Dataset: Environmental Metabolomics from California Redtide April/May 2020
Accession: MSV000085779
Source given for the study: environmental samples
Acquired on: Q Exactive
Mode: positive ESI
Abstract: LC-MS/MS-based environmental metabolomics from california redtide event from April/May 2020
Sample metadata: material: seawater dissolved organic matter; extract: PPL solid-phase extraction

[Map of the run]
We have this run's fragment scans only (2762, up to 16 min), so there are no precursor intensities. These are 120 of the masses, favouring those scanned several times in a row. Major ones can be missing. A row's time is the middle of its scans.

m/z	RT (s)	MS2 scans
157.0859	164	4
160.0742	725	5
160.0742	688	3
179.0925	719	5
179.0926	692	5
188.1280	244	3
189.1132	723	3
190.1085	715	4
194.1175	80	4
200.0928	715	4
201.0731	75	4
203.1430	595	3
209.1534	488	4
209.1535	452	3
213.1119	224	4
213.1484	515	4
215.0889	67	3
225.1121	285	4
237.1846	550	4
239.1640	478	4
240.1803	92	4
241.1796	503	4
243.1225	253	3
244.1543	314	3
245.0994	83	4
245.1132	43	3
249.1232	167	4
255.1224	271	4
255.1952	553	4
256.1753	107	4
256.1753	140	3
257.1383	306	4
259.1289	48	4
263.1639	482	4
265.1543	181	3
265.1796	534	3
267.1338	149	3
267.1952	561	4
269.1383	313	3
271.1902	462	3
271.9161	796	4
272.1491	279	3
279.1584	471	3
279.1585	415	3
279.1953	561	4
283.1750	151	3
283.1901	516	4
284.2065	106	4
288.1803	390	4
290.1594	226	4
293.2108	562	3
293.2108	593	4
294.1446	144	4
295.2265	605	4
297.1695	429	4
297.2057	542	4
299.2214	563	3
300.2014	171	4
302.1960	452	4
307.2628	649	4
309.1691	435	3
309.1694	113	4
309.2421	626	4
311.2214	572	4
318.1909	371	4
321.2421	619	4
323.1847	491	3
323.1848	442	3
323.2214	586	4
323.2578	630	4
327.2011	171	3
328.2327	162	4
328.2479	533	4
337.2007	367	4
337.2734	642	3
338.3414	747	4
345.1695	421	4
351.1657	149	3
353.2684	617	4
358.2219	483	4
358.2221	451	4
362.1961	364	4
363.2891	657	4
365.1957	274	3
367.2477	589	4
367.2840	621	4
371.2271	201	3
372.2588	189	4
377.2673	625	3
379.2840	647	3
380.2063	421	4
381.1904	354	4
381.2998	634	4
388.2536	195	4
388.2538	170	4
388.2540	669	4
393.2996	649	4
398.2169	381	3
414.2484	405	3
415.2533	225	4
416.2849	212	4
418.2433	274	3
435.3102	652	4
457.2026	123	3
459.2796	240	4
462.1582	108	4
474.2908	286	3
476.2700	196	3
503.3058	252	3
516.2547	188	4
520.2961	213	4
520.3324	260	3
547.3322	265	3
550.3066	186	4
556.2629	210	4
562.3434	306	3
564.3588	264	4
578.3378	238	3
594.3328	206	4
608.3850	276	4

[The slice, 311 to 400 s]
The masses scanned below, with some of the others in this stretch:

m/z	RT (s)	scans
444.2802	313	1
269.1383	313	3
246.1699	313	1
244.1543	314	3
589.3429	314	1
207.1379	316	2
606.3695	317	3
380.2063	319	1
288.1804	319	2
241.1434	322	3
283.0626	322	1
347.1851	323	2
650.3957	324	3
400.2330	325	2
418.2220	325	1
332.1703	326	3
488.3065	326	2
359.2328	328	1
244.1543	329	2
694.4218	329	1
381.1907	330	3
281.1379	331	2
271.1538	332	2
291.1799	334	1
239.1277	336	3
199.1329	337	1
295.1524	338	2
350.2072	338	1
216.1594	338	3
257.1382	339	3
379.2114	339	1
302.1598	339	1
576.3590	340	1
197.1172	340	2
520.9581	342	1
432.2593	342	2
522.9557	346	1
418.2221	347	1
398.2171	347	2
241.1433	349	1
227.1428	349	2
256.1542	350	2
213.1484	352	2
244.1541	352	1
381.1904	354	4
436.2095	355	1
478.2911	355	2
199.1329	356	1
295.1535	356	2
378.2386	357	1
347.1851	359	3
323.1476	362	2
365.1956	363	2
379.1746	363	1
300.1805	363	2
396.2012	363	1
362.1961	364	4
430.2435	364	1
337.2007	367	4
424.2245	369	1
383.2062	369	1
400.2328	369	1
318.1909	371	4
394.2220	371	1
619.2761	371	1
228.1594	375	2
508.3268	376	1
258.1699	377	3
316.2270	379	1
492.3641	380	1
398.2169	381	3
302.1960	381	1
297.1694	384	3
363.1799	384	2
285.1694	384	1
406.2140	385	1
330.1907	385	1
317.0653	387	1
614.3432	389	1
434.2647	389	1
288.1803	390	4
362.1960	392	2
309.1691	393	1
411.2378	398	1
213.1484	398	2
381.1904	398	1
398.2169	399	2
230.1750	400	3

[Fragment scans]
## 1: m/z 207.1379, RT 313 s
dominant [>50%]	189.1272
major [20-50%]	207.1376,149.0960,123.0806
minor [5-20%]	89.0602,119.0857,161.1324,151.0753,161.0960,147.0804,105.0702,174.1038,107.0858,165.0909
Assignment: Composition C13H19O2+; not identified further.
Peaks: 105.0702 C8H9+; 107.0858 C8H11+; 119.0857 C9H11+ (C4H8O2 lost); 147.0804 C10H11O+ (C3H8O lost); 151.0753 C9H11O2+ (C4H8 lost); 161.0960 C11H13O+ (C2H6O lost); 161.1324 C12H17+ (CH2O2 lost); 165.0909 C10H13O2+ (C3H6 lost); 189.1272 C13H17O+ (H2O lost); 207.1376 precursor

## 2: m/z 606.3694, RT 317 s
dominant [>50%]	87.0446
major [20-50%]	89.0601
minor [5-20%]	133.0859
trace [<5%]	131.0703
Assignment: Likely formula C26H52O14 ([M+NH4]+, ion C26H56NO14+). Likely class: Carboxylic acids and derivatives.
Peaks: 87.0446 C4H7O2+; 89.0601 C4H9O2+; 131.0703 C6H11O3+
Candidates for C26H52O14 [M+NH4]+, with the chance of each: 0.23 CC(=O)OCCOCCOCCOCCOCCOCCOCCOCCOCCOCCOCCOCCO (in silico); 0.77 none of these

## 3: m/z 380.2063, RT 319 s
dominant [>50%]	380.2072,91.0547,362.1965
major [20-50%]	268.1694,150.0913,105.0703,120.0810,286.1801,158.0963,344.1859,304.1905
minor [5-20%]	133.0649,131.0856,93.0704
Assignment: Likely formula C20H29NO6 ([M+H]+, ion C20H30NO6+).
Peaks: 91.0547 C7H7+; 93.0704 C7H9+; 105.0703 C8H9+; 120.0810 C8H10N+; 131.0856 C10H11+; 133.0649 C9H9O+; 150.0913 C9H12NO+; 158.0963 C11H12N+; 268.1694 C18H22NO+; 286.1801 C18H24NO2+ (C2H6O4 lost); 304.1905 C18H26NO3+ (C2H4O3 lost); 344.1859 C20H26NO4+ (2 H2O lost); 362.1965 C20H28NO5+ (H2O lost); 380.2072 precursor

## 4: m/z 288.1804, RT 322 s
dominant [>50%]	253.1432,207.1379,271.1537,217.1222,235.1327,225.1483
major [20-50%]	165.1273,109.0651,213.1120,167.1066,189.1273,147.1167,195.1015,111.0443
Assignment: Composition C14H26NO5+; not identified further.
Peaks: 109.0651 C7H9O+; 111.0443 C6H7O2+; 165.1273 C11H17O+; 167.1066 C10H15O2+; 189.1273 C13H17O+; 195.1015 C11H15O3+; 207.1379 C13H19O2+; 213.1120 C11H17O4+ (C3H9NO lost); 217.1222 C14H17O2+; 225.1483 C13H21O3+ (CH5NO2 lost); 235.1327 C14H19O3+ (2 H2O + NH3 lost); 253.1432 C14H21O4+ (H2O + NH3 lost); 271.1537 C14H23O5+ (NH3 lost)

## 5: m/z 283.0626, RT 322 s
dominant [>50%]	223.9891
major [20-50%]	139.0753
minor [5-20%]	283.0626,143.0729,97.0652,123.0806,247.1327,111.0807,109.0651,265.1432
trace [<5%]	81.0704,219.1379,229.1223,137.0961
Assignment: Losses from the precursor: C3H9N to 223.9891. Fragments with one fitting formula: 111.0807 C7H11O+, 109.0651 C7H9O+, 97.0652 C6H9O+.

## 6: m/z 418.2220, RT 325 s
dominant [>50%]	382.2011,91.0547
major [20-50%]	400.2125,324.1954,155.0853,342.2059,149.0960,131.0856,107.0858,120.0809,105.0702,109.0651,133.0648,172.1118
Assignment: Composition C23H32NO6+; not identified further.
Peaks: 91.0547 C7H7+; 105.0702 C8H9+; 107.0858 C8H11+; 109.0651 C7H9O+; 120.0809 C8H10N+; 131.0856 C10H11+; 133.0648 C9H9O+; 155.0853 C12H11+; 172.1118 C12H14N+; 324.1954 C21H26NO2+ (C2H6O4 lost); 382.2011 C23H28NO4+ (2 H2O lost); 400.2125 C23H30NO5+ (H2O lost)

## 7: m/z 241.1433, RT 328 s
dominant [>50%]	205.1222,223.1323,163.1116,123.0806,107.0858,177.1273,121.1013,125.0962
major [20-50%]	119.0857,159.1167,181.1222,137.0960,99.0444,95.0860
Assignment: Composition C13H21O4+; not identified further.
Peaks: 95.0860 C7H11+; 99.0444 C5H7O2+; 107.0858 C8H11+; 119.0857 C9H11+; 125.0962 C8H13O+; 159.1167 C12H15+; 163.1116 C11H15O+ (C2H6O3 lost); 177.1273 C12H17O+ (CH2O2 + H2O lost); 181.1222 C11H17O2+ (C2H4O2 lost); 205.1222 C13H17O2+ (2 H2O lost); 223.1323 C13H19O3+ (H2O lost)

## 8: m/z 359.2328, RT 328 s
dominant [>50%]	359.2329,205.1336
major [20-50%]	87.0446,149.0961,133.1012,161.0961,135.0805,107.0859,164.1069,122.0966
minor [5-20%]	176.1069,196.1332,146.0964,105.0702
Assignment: Likely formula C21H30N2O3 ([M+H]+, ion C21H31N2O3+).
Peaks: 87.0446 C4H7O2+; 105.0702 C8H9+; 107.0859 C8H11+; 122.0966 C8H12N+; 146.0964 C10H12N+; 161.0961 C11H13O+; 164.1069 C10H14NO+; 176.1069 C11H14NO+; 196.1332 C11H18NO2+; 205.1336 C12H17N2O+; 359.2329 precursor

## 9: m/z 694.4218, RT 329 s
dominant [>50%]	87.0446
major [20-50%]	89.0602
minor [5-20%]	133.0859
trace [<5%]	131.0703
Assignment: Likely formula C30H60O16 ([M+NH4]+, ion C30H64NO16+). Likely class: Organooxygen compounds.
Peaks: 87.0446 C4H7O2+; 89.0602 C4H9O2+; 131.0703 C6H11O3+
Candidates for C30H60O16 [M+NH4]+, with the chance of each: 0.18 CC(=O)OCCOCCOCCOCCOCCOCCOCCOCCOCCOCCOCCOCCOCCOCCO (in silico); 0.82 none of these

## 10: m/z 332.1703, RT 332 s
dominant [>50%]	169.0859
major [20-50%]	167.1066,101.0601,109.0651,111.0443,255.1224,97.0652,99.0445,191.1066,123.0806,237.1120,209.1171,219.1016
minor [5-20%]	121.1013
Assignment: Likely formula C15H22O7 ([M+NH4]+, ion C15H26NO7+).
Peaks: 97.0652 C6H9O+; 99.0445 C5H7O2+; 101.0601 C5H9O2+; 109.0651 C7H9O+; 111.0443 C6H7O2+; 167.1066 C10H15O2+; 169.0859 C9H13O3+; 191.1066 C12H15O2+; 209.1171 C12H17O3+; 219.1016 C13H15O3+; 237.1120 C13H17O4+; 255.1224 C13H19O5+ (C2H7NO2 lost)

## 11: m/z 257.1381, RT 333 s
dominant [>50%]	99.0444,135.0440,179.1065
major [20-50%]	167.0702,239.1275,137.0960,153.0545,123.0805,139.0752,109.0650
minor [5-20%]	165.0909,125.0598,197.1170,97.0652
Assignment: Likely formula C13H20O5 ([M+H]+, ion C13H21O5+).
Peaks: 97.0652 C6H9O+; 99.0444 C5H7O2+; 109.0650 C7H9O+; 125.0598 C7H9O2+; 135.0440 C8H7O2+; 139.0752 C8H11O2+; 153.0545 C8H9O3+; 165.0909 C10H13O2+ (C3H8O3 lost); 167.0702 C9H11O3+ (C4H10O2 lost); 179.1065 C11H15O2+ (C2H6O3 lost); 197.1170 C11H17O3+ (C2H4O2 lost); 239.1275 C13H19O4+ (H2O lost)

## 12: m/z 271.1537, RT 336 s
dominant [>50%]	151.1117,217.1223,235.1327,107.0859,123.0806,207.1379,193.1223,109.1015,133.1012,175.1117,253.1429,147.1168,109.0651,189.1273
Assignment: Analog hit: artemisinin | CC1CCC2C(C)C(=O)OC3OC4(C)CCC1C32OO4 | [M+H]+ | delta -12.0000 | -C. Likely C14H22O5, observed as [M+H]+. The formula is firmer than the structure.
Peaks: 107.0859 C8H11+; 109.0651 C7H9O+; 109.1015 C8H13+; 151.1117 C10H15O+; 189.1273 C13H17O+; 193.1223 C12H17O2+ (C2H6O3 lost); 207.1379 C13H19O2+ (CH2O2 + H2O lost); 217.1223 C14H17O2+ (3 H2O lost); 235.1327 C14H19O3+ (2 H2O lost); 253.1429 C14H21O4+ (H2O lost)

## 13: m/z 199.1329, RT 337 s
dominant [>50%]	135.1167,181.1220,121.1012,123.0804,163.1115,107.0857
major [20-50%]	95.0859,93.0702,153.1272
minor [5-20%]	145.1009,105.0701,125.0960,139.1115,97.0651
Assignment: Level 3: related to the [M+H]+ ion of Loliolide, CC1(C)CC(O)CC2(C)OC(=O)C=C12, with +H2 (+2.0157 Da). Likely C11H18O3, observed as [M+H]+. Treat the relationship as a lead only.
Peaks: 93.0702 C7H9+; 95.0859 C7H11+; 97.0651 C6H9O+; 105.0701 C8H9+; 107.0857 C8H11+ (C3H8O3 lost); 125.0960 C8H13O+ (C3H6O2 lost); 139.1115 C9H15O+ (C2H4O2 lost); 145.1009 C11H13+ (3 H2O lost); 153.1272 C10H17O+ (CH2O2 lost); 163.1115 C11H15O+ (2 H2O lost); 181.1220 C11H17O2+ (H2O lost)

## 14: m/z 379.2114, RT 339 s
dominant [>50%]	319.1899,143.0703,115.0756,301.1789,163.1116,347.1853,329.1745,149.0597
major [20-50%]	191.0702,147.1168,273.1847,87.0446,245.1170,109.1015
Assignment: Composition C21H31O6+; not identified further.
Peaks: 87.0446 C4H7O2+; 109.1015 C8H13+; 115.0756 C6H11O2+; 143.0703 C7H11O3+; 149.0597 C9H9O2+; 163.1116 C11H15O+; 191.0702 C11H11O3+; 245.1170 C15H17O3+; 273.1847 C18H25O2+; 319.1899 C19H27O4+ (C2H4O2 lost); 329.1745 C20H25O4+; 347.1853 C20H27O5+ (CH4O lost)

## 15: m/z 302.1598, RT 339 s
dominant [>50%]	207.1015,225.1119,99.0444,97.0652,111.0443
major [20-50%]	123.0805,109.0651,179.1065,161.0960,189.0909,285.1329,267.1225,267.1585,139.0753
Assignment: Likely formula C14H20O6 ([M+NH4]+, ion C14H24NO6+).
Peaks: 97.0652 C6H9O+; 99.0444 C5H7O2+; 109.0651 C7H9O+; 111.0443 C6H7O2+; 139.0753 C8H11O2+; 161.0960 C11H13O+; 179.1065 C11H15O2+; 189.0909 C12H13O2+; 207.1015 C12H15O3+; 225.1119 C12H17O4+ (C2H7NO2 lost); 267.1225 C14H19O5+ (H2O + NH3 lost); 285.1329 C14H21O6+ (NH3 lost)

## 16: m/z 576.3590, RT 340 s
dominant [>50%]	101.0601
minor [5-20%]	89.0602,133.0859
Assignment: Likely formula C25H50O13 ([M+NH4]+, ion C25H54NO13+).
Peaks: 89.0602 C4H9O2+; 101.0601 C5H9O2+
Candidates for C25H50O13 [M+NH4]+, with the chance of each: 0.07 COC(=O)CCCOCCOCCOCCOCCOCCOCCOCCOCCOCCOCCO (in silico); 0.05 CCOC(=O)CCOCCOCCOCCOCCOCCOCCOCCOCCOCCOCCO; 0.03 COCCOCCOCCOCCOCCOCCOCCOCCOCCOCCOCCC(=O)OC; 0.85 none of these

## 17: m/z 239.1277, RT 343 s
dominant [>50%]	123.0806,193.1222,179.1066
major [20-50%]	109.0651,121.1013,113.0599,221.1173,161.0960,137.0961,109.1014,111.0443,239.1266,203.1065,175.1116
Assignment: Composition C13H19O4+; not identified further.
Peaks: 109.0651 C7H9O+; 109.1014 C8H13+; 111.0443 C6H7O2+; 113.0599 C6H9O2+; 161.0960 C11H13O+ (C2H6O3 lost); 175.1116 C12H15O+ (CH2O2 + H2O lost); 179.1066 C11H15O2+ (C2H4O2 lost); 193.1222 C12H17O2+ (CH2O2 lost); 203.1065 C13H15O2+ (2 H2O lost); 221.1173 C13H17O3+ (H2O lost); 239.1266 precursor

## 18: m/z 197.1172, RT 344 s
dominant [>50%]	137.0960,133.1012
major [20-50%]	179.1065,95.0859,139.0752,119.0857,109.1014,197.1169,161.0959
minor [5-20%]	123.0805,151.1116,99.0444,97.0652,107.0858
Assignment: Level 3: related to the [M+H-H2O]+ ion of 5-(6-Methyl-6-hydroxyheptyl)furan-2(5H)-one, CC(C)(O)CCCCCC1C=CC(=O)O1, with +O -CH2 (+1.9793 Da). That gives C11H17O3+. Treat the relationship as a lead only.
Peaks: 95.0859 C7H11+; 97.0652 C6H9O+; 99.0444 C5H7O2+ (C6H10O lost); 107.0858 C8H11+ (C3H6O3 lost); 109.1014 C8H13+ (C3H4O3 lost); 119.0857 C9H11+ (C2H6O3 lost); 139.0752 C8H11O2+ (C3H6O lost); 151.1116 C10H15O+ (CH2O2 lost); 161.0959 C11H13O+ (2 H2O lost); 179.1065 C11H15O2+ (H2O lost); 197.1169 precursor

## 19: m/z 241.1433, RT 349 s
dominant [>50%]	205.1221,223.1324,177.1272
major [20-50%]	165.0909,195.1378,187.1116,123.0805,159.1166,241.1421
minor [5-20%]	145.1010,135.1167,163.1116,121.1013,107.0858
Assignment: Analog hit: 5,8-Dihydroxy-3,5,8-trimethyl-4a,5,6,7,7a,8,9,9a-octahydroazuleno[6,5-b]furan-2(4H)-one | CC1=C2CC3C(CCC3(C)O)C(C)(O)CC2OC1=O | [M+H]+ | delta -26.0157 | -C2H2. Ion C13H21O4+, neutral C13H20O4. The link is tentative.
Peaks: 107.0858 C8H11+; 145.1010 C11H13+; 159.1166 C12H15+; 163.1116 C11H15O+ (C2H6O3 lost); 165.0909 C10H13O2+ (C3H8O2 lost); 177.1272 C12H17O+ (CH2O2 + H2O lost); 187.1116 C13H15O+ (3 H2O lost); 205.1221 C13H17O2+ (2 H2O lost); 223.1324 C13H19O3+ (H2O lost); 241.1421 precursor

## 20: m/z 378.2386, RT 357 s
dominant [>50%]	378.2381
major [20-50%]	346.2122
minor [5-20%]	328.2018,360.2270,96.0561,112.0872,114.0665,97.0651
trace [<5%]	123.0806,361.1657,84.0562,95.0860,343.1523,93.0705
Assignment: Ion formula probably C20H32N3O4+.
Peaks: 84.0562 C3H6N3+; 93.0705 C7H9+; 95.0860 C7H11+; 96.0561 C4H6N3+; 97.0651 C6H9O+; 112.0872 C5H10N3+; 114.0665 C4H8N3O+; 328.2018 C19H26N3O2+; 346.2122 C19H28N3O3+ (CH4O lost); 378.2381 precursor

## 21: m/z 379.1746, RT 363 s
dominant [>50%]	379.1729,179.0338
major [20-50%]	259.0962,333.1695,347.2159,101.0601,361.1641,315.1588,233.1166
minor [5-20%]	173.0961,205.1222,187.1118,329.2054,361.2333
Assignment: Likely formula C20H26O7 ([M+H]+, ion C20H27O7+).
Peaks: 101.0601 C5H9O2+; 173.0961 C12H13O+; 179.0338 C9H7O4+; 187.1118 C13H15O+; 205.1222 C13H17O2+; 233.1166 C14H17O3+; 259.0962 C15H15O4+; 315.1588 C19H23O4+ (CH2O2 + H2O lost); 333.1695 C19H25O5+ (CH2O2 lost); 361.1641 C20H25O6+ (H2O lost); 379.1729 precursor
Candidates for C20H26O7 [M+H]+, with the chance of each: 0.10 Chaparrinone, CC1=CC(=O)C(O)C2(C)C1CC1OC(=O)CC3C(C)C(O)C4(O)OCC13C42; 0.90 none of these

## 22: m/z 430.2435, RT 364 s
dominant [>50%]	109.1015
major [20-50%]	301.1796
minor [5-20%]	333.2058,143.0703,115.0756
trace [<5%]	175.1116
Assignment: Ion formula probably C21H36NO8+. Another ion of the same compound would help confirm this.
Peaks: 109.1015 C8H13+; 115.0756 C6H11O2+; 143.0703 C7H11O3+; 175.1116 C12H15O+; 301.1796 C19H25O3+; 333.2058 C20H29O4+

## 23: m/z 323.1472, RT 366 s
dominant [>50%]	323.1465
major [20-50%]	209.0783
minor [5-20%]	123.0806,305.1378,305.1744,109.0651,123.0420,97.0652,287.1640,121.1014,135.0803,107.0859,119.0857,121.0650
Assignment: Likely formula C15H24O6 ([M+Na]+, ion C15H24NaO6+). This scan alone may not settle the call.
Peaks: 97.0652 C6H9O+; 107.0859 C8H11+; 109.0651 C7H9O+; 119.0857 C9H11+; 121.0650 C8H9O+; 123.0420 C5H8NaO2+; 209.0783 C9H14NaO4+; 323.1465 precursor

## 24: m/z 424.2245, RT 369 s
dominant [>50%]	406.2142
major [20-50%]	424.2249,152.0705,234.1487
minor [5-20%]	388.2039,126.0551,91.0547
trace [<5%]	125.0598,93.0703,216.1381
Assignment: Likely formula C23H34ClNO4 ([M+H]+, ion C23H35ClNO4+).
Peaks: 91.0547 C7H7+; 93.0703 C7H9+; 125.0598 C7H9O2+; 126.0551 C6H8NO2+; 152.0705 C8H10NO2+; 216.1381 C14H18NO+; 234.1487 C14H20NO2+; 388.2039 C23H31ClNO2+ (2 H2O lost); 406.2142 C23H33ClNO3+ (H2O lost); 424.2249 precursor

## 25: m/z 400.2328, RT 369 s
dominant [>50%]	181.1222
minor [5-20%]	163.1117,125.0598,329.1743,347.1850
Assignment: Likely formula C20H30O7 ([M+NH4]+, ion C20H34NO7+). This scan alone may not settle the call.
Peaks: 125.0598 C7H9O2+; 163.1117 C11H15O+; 181.1222 C11H17O2+; 347.1850 C20H27O5+ (2 H2O + NH3 lost)

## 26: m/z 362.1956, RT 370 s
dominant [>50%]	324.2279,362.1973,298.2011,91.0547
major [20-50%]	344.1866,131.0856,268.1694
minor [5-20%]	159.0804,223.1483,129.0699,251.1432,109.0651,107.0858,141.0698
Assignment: Composition C20H28NO5+; not identified further.
Peaks: 91.0547 C7H7+; 107.0858 C8H11+; 109.0651 C7H9O+; 129.0699 C10H9+; 131.0856 C10H11+; 141.0698 C11H9+; 159.0804 C11H11O+; 223.1483 C17H19+; 251.1432 C18H19O+; 268.1694 C18H22NO+ (C2H6O4 lost); 344.1866 C20H26NO4+ (H2O lost); 362.1973 precursor

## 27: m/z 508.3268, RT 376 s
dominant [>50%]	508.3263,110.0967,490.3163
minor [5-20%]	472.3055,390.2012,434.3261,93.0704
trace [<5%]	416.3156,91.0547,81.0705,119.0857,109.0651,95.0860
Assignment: Composition C28H46NO7+; not identified further.
Peaks: 81.0705 C6H9+; 91.0547 C7H7+; 93.0704 C7H9+; 95.0860 C7H11+; 109.0651 C7H9O+; 110.0967 C7H12N+; 119.0857 C9H11+; 416.3156 C26H42NO3+ (C2H4O4 lost); 434.3261 C26H44NO4+ (C2H2O3 lost); 472.3055 C28H42NO5+ (2 H2O lost); 490.3163 C28H44NO6+ (H2O lost); 508.3263 precursor

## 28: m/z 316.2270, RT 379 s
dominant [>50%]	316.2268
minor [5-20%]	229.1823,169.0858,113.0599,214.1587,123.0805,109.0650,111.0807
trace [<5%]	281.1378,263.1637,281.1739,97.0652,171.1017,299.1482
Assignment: Likely formula C20H29NO2 ([M+H]+, ion C20H30NO2+).
Peaks: 97.0652 C6H9O+; 109.0650 C7H9O+; 111.0807 C7H11O+; 113.0599 C6H9O2+; 214.1587 C15H20N+; 229.1823 C16H23N+•; 316.2268 precursor

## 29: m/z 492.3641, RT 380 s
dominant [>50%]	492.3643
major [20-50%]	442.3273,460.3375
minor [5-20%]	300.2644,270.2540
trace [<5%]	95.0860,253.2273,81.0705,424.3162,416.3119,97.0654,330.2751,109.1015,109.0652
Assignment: Fragments with one fitting formula: 109.1015 C8H13+, 109.0652 C7H9O+, 97.0654 C6H9O+, 95.0860 C7H11+, 81.0705 C6H9+.

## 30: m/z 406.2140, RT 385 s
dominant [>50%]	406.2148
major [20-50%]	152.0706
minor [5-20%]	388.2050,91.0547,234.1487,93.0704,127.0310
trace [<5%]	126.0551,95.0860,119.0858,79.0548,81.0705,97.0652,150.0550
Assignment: Losses from the precursor: H2O to 388.2050. Ranked ion formulas (unconfirmed): C22H33NO4P+, score 0.55. The first would be C22H32NO4P as [M+H]+. Assuming C22H33NO4P+: peaks explained: 388.2050 C22H31NO3P+, 119.0858 C9H11+, 97.0652 C6H9O+, 95.0860 C7H11+, 93.0704 C7H9+, 91.0547 C7H7+, 81.0705 C6H9+, 79.0548 C6H7+.

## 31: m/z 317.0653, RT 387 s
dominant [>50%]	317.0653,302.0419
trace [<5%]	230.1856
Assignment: Composition C16H13O7+; not identified further. Likely class: Flavonoids.
Peaks: 302.0419 C15H10O7+•; 317.0653 precursor

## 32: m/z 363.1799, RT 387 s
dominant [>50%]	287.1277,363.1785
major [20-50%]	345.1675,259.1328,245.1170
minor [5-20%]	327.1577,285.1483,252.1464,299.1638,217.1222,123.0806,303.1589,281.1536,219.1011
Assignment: Losses from the precursor: C2H4O2 to 303.1589, CH2O2 + H2O to 299.1638, C6H10O4 to 217.1222.

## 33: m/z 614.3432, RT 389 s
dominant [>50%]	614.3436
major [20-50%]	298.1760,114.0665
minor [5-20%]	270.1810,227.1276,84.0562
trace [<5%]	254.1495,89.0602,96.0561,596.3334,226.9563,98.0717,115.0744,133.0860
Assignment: Losses from the precursor: H2O to 596.3334. Fragments with one fitting formula: 114.0665 C4H8N3O+, 98.0717 C4H8N3+, 96.0561 C4H6N3+, 89.0602 C4H9O2+, 84.0562 C3H6N3+.

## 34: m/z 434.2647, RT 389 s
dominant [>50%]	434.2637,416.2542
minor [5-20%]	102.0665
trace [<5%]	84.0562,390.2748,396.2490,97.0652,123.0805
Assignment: Likely formula C23H35N3O5 ([M+H]+, ion C23H36N3O5+).
Peaks: 84.0562 C3H6N3+; 97.0652 C6H9O+; 102.0665 C3H8N3O+; 390.2748 C22H36N3O3+ (CO2 lost); 396.2490 C20H34N3O5+ (C3H2 lost); 416.2542 C23H34N3O4+ (H2O lost); 434.2637 precursor

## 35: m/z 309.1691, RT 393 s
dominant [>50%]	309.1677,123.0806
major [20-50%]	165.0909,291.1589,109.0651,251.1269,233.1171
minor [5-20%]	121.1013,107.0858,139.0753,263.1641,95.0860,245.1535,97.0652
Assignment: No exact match. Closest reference: artemisinin, CC1CCC2C(C)C(=O)OC3OC4(C)CCC1C32OO4 ([M+H-H2O]+ 265.1434), shifted by +44.0262 (+C2H4O). Ion formula C17H25O5+. The formula is firmer than the structure.
Peaks: 95.0860 C7H11+; 97.0652 C6H9O+; 107.0858 C8H11+; 109.0651 C7H9O+; 139.0753 C8H11O2+; 165.0909 C10H13O2+; 233.1171 C14H17O3+ (C3H8O2 lost); 245.1535 C16H21O2+ (CH2O2 + H2O lost); 263.1641 C16H23O3+ (CH2O2 lost); 291.1589 C17H23O4+ (H2O lost); 309.1677 precursor

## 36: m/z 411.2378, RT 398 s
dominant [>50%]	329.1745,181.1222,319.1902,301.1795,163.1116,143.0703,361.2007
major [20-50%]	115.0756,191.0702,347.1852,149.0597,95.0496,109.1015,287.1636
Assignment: Ranked ion formulas (unconfirmed): C22H35O7+, score 0.75. The first would be C22H34O7 as [M+H]+. Assuming C22H35O7+: assigned ions: 361.2007 C21H29O5+, 347.1852 C20H27O5+, 329.1745 C20H25O4+, 319.1902 C19H27O4+, 301.1795 C19H25O3+, 191.0702 C11H11O3+, 181.1222 C11H17O2+, 163.1116 C11H15O+, 149.0597 C9H9O2+, 143.0703 C7H11O3+, 115.0756 C6H11O2+, 109.1015 C8H13+, 95.0496 C6H7O+.

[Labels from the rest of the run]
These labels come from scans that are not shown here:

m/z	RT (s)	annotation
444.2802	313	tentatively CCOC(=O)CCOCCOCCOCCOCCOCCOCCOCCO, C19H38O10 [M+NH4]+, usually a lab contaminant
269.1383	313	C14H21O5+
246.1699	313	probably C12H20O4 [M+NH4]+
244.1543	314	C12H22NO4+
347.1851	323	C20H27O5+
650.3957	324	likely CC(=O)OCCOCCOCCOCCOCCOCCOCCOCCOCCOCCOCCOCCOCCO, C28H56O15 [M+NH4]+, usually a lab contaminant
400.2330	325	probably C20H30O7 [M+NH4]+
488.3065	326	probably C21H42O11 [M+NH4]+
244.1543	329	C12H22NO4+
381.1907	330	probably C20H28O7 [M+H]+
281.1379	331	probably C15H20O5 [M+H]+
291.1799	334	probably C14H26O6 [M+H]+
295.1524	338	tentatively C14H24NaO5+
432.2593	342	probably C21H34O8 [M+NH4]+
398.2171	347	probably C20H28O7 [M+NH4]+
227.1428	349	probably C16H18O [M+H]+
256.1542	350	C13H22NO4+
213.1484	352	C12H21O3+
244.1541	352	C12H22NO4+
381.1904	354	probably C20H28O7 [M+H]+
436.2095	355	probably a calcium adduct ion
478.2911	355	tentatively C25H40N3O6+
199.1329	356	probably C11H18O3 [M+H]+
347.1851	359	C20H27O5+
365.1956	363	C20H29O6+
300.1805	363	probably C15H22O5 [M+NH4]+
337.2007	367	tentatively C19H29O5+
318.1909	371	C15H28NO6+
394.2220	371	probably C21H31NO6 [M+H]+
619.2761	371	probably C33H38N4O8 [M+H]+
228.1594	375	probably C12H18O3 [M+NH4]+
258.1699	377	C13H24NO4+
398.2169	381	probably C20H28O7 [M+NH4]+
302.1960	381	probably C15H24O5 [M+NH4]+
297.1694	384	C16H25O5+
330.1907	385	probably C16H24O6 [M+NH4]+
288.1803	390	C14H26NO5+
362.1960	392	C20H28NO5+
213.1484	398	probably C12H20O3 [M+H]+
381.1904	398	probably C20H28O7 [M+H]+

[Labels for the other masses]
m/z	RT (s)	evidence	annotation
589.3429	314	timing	probably [M+H]+ of the molecule that gives 606.3695 (C26H52O14), in a PEG-type series, so probably a contaminant
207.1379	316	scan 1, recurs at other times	C13H19O2+ (perhaps background, or a peak's tail)
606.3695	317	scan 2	probably C26H52O14 [M+NH4]+, in a PEG-type series, so probably a contaminant
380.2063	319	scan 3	probably C20H29NO6 [M+H]+
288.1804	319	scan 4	C14H26NO5+
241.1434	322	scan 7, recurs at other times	C13H21O4+ (perhaps background, or a peak's tail)
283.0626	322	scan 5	no label
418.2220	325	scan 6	C23H32NO6+
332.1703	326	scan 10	probably C15H22O7 [M+NH4]+
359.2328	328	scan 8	probably C21H30N2O3 [M+H]+
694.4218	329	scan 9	probably C30H60O16 [M+NH4]+, in a PEG-type series, so probably a contaminant
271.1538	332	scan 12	probably C14H22O5 [M+H]+
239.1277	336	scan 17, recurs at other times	C13H19O4+ (perhaps background, or a peak's tail)
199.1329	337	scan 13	probably C11H18O3 [M+H]+
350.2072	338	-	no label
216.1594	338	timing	probably [M+NH4]+ of the molecule that gives 199.1329 (C11H18O3)
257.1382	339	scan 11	probably C13H20O5 [M+H]+
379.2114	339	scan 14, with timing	probably [M+H-2H2O]+ of the molecule that gives 432.2593 (C21H34O8)
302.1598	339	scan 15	probably C14H20O6 [M+NH4]+
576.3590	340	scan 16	probably C25H50O13 [M+NH4]+
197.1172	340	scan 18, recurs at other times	C11H17O3+ (perhaps background, or a peak's tail)
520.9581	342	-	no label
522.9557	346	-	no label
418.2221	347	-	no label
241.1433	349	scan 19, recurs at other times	probably C13H20O4 [M+H]+ (perhaps background, or a peak's tail)
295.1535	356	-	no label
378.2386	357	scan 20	tentatively C20H32N3O4+
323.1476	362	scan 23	probably C15H24O6 [M+Na]+
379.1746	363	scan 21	probably C20H26O7 [M+H]+
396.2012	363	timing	probably [M+NH4]+ of the molecule that gives 379.1746 (C20H26O7)
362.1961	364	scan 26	C20H28NO5+
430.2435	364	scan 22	tentatively C21H36NO8+
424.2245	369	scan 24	probably C23H34ClNO4 [M+H]+
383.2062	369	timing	probably [M+H]+ of the molecule that gives 400.2328 (C20H30O7)
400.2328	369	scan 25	probably C20H30O7 [M+NH4]+
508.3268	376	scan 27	C28H46NO7+
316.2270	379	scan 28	probably C20H29NO2 [M+H]+
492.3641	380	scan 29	no label
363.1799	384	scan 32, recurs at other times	no label (perhaps background, or a peak's tail)
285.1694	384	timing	probably [M+H]+ of the molecule that gives 302.1960 (C15H24O5)
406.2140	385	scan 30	no label
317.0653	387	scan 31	C16H13O7+
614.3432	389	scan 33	no label
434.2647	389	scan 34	probably C23H35N3O5 [M+H]+
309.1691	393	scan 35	C17H25O5+
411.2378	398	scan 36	no label
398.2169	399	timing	probably [M+NH4]+ of the molecule that gives 381.1904 (C20H28O7)
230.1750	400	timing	probably [M+NH4]+ of the molecule that gives 213.1484 (C12H20O3)

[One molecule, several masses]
- At 317 s, 2 masses probably come from one molecule, C26H52O14, in a PEG-type series, so probably a contaminant: 606.3695 [M+NH4]+ and 589.3429 [M+H]+.
- At 337 s, 2 masses probably come from one molecule, C11H18O3: 199.1329 [M+H]+ and 216.1594 [M+NH4]+.
- At 342 s, 2 masses probably come from one molecule, C21H34O8: 432.2593 [M+NH4]+ and 379.2114 [M+H-2H2O]+.
- At 363 s, 2 masses probably come from one molecule, C20H26O7: 379.1746 [M+H]+ and 396.2012 [M+NH4]+.
- At 369 s, 2 masses probably come from one molecule, C20H30O7: 400.2328 [M+NH4]+ and 383.2062 [M+H]+.
- At 381 s, 2 masses probably come from one molecule, C15H24O5: 302.1960 [M+NH4]+ and 285.1694 [M+H]+.
- At 398 s, 2 masses probably come from one molecule, C12H20O3: 213.1484 [M+H]+ and 230.1750 [M+NH4]+.
- At 398 s, 2 masses probably come from one molecule, C20H28O7: 381.1904 [M+H]+ and 398.2169 [M+NH4]+.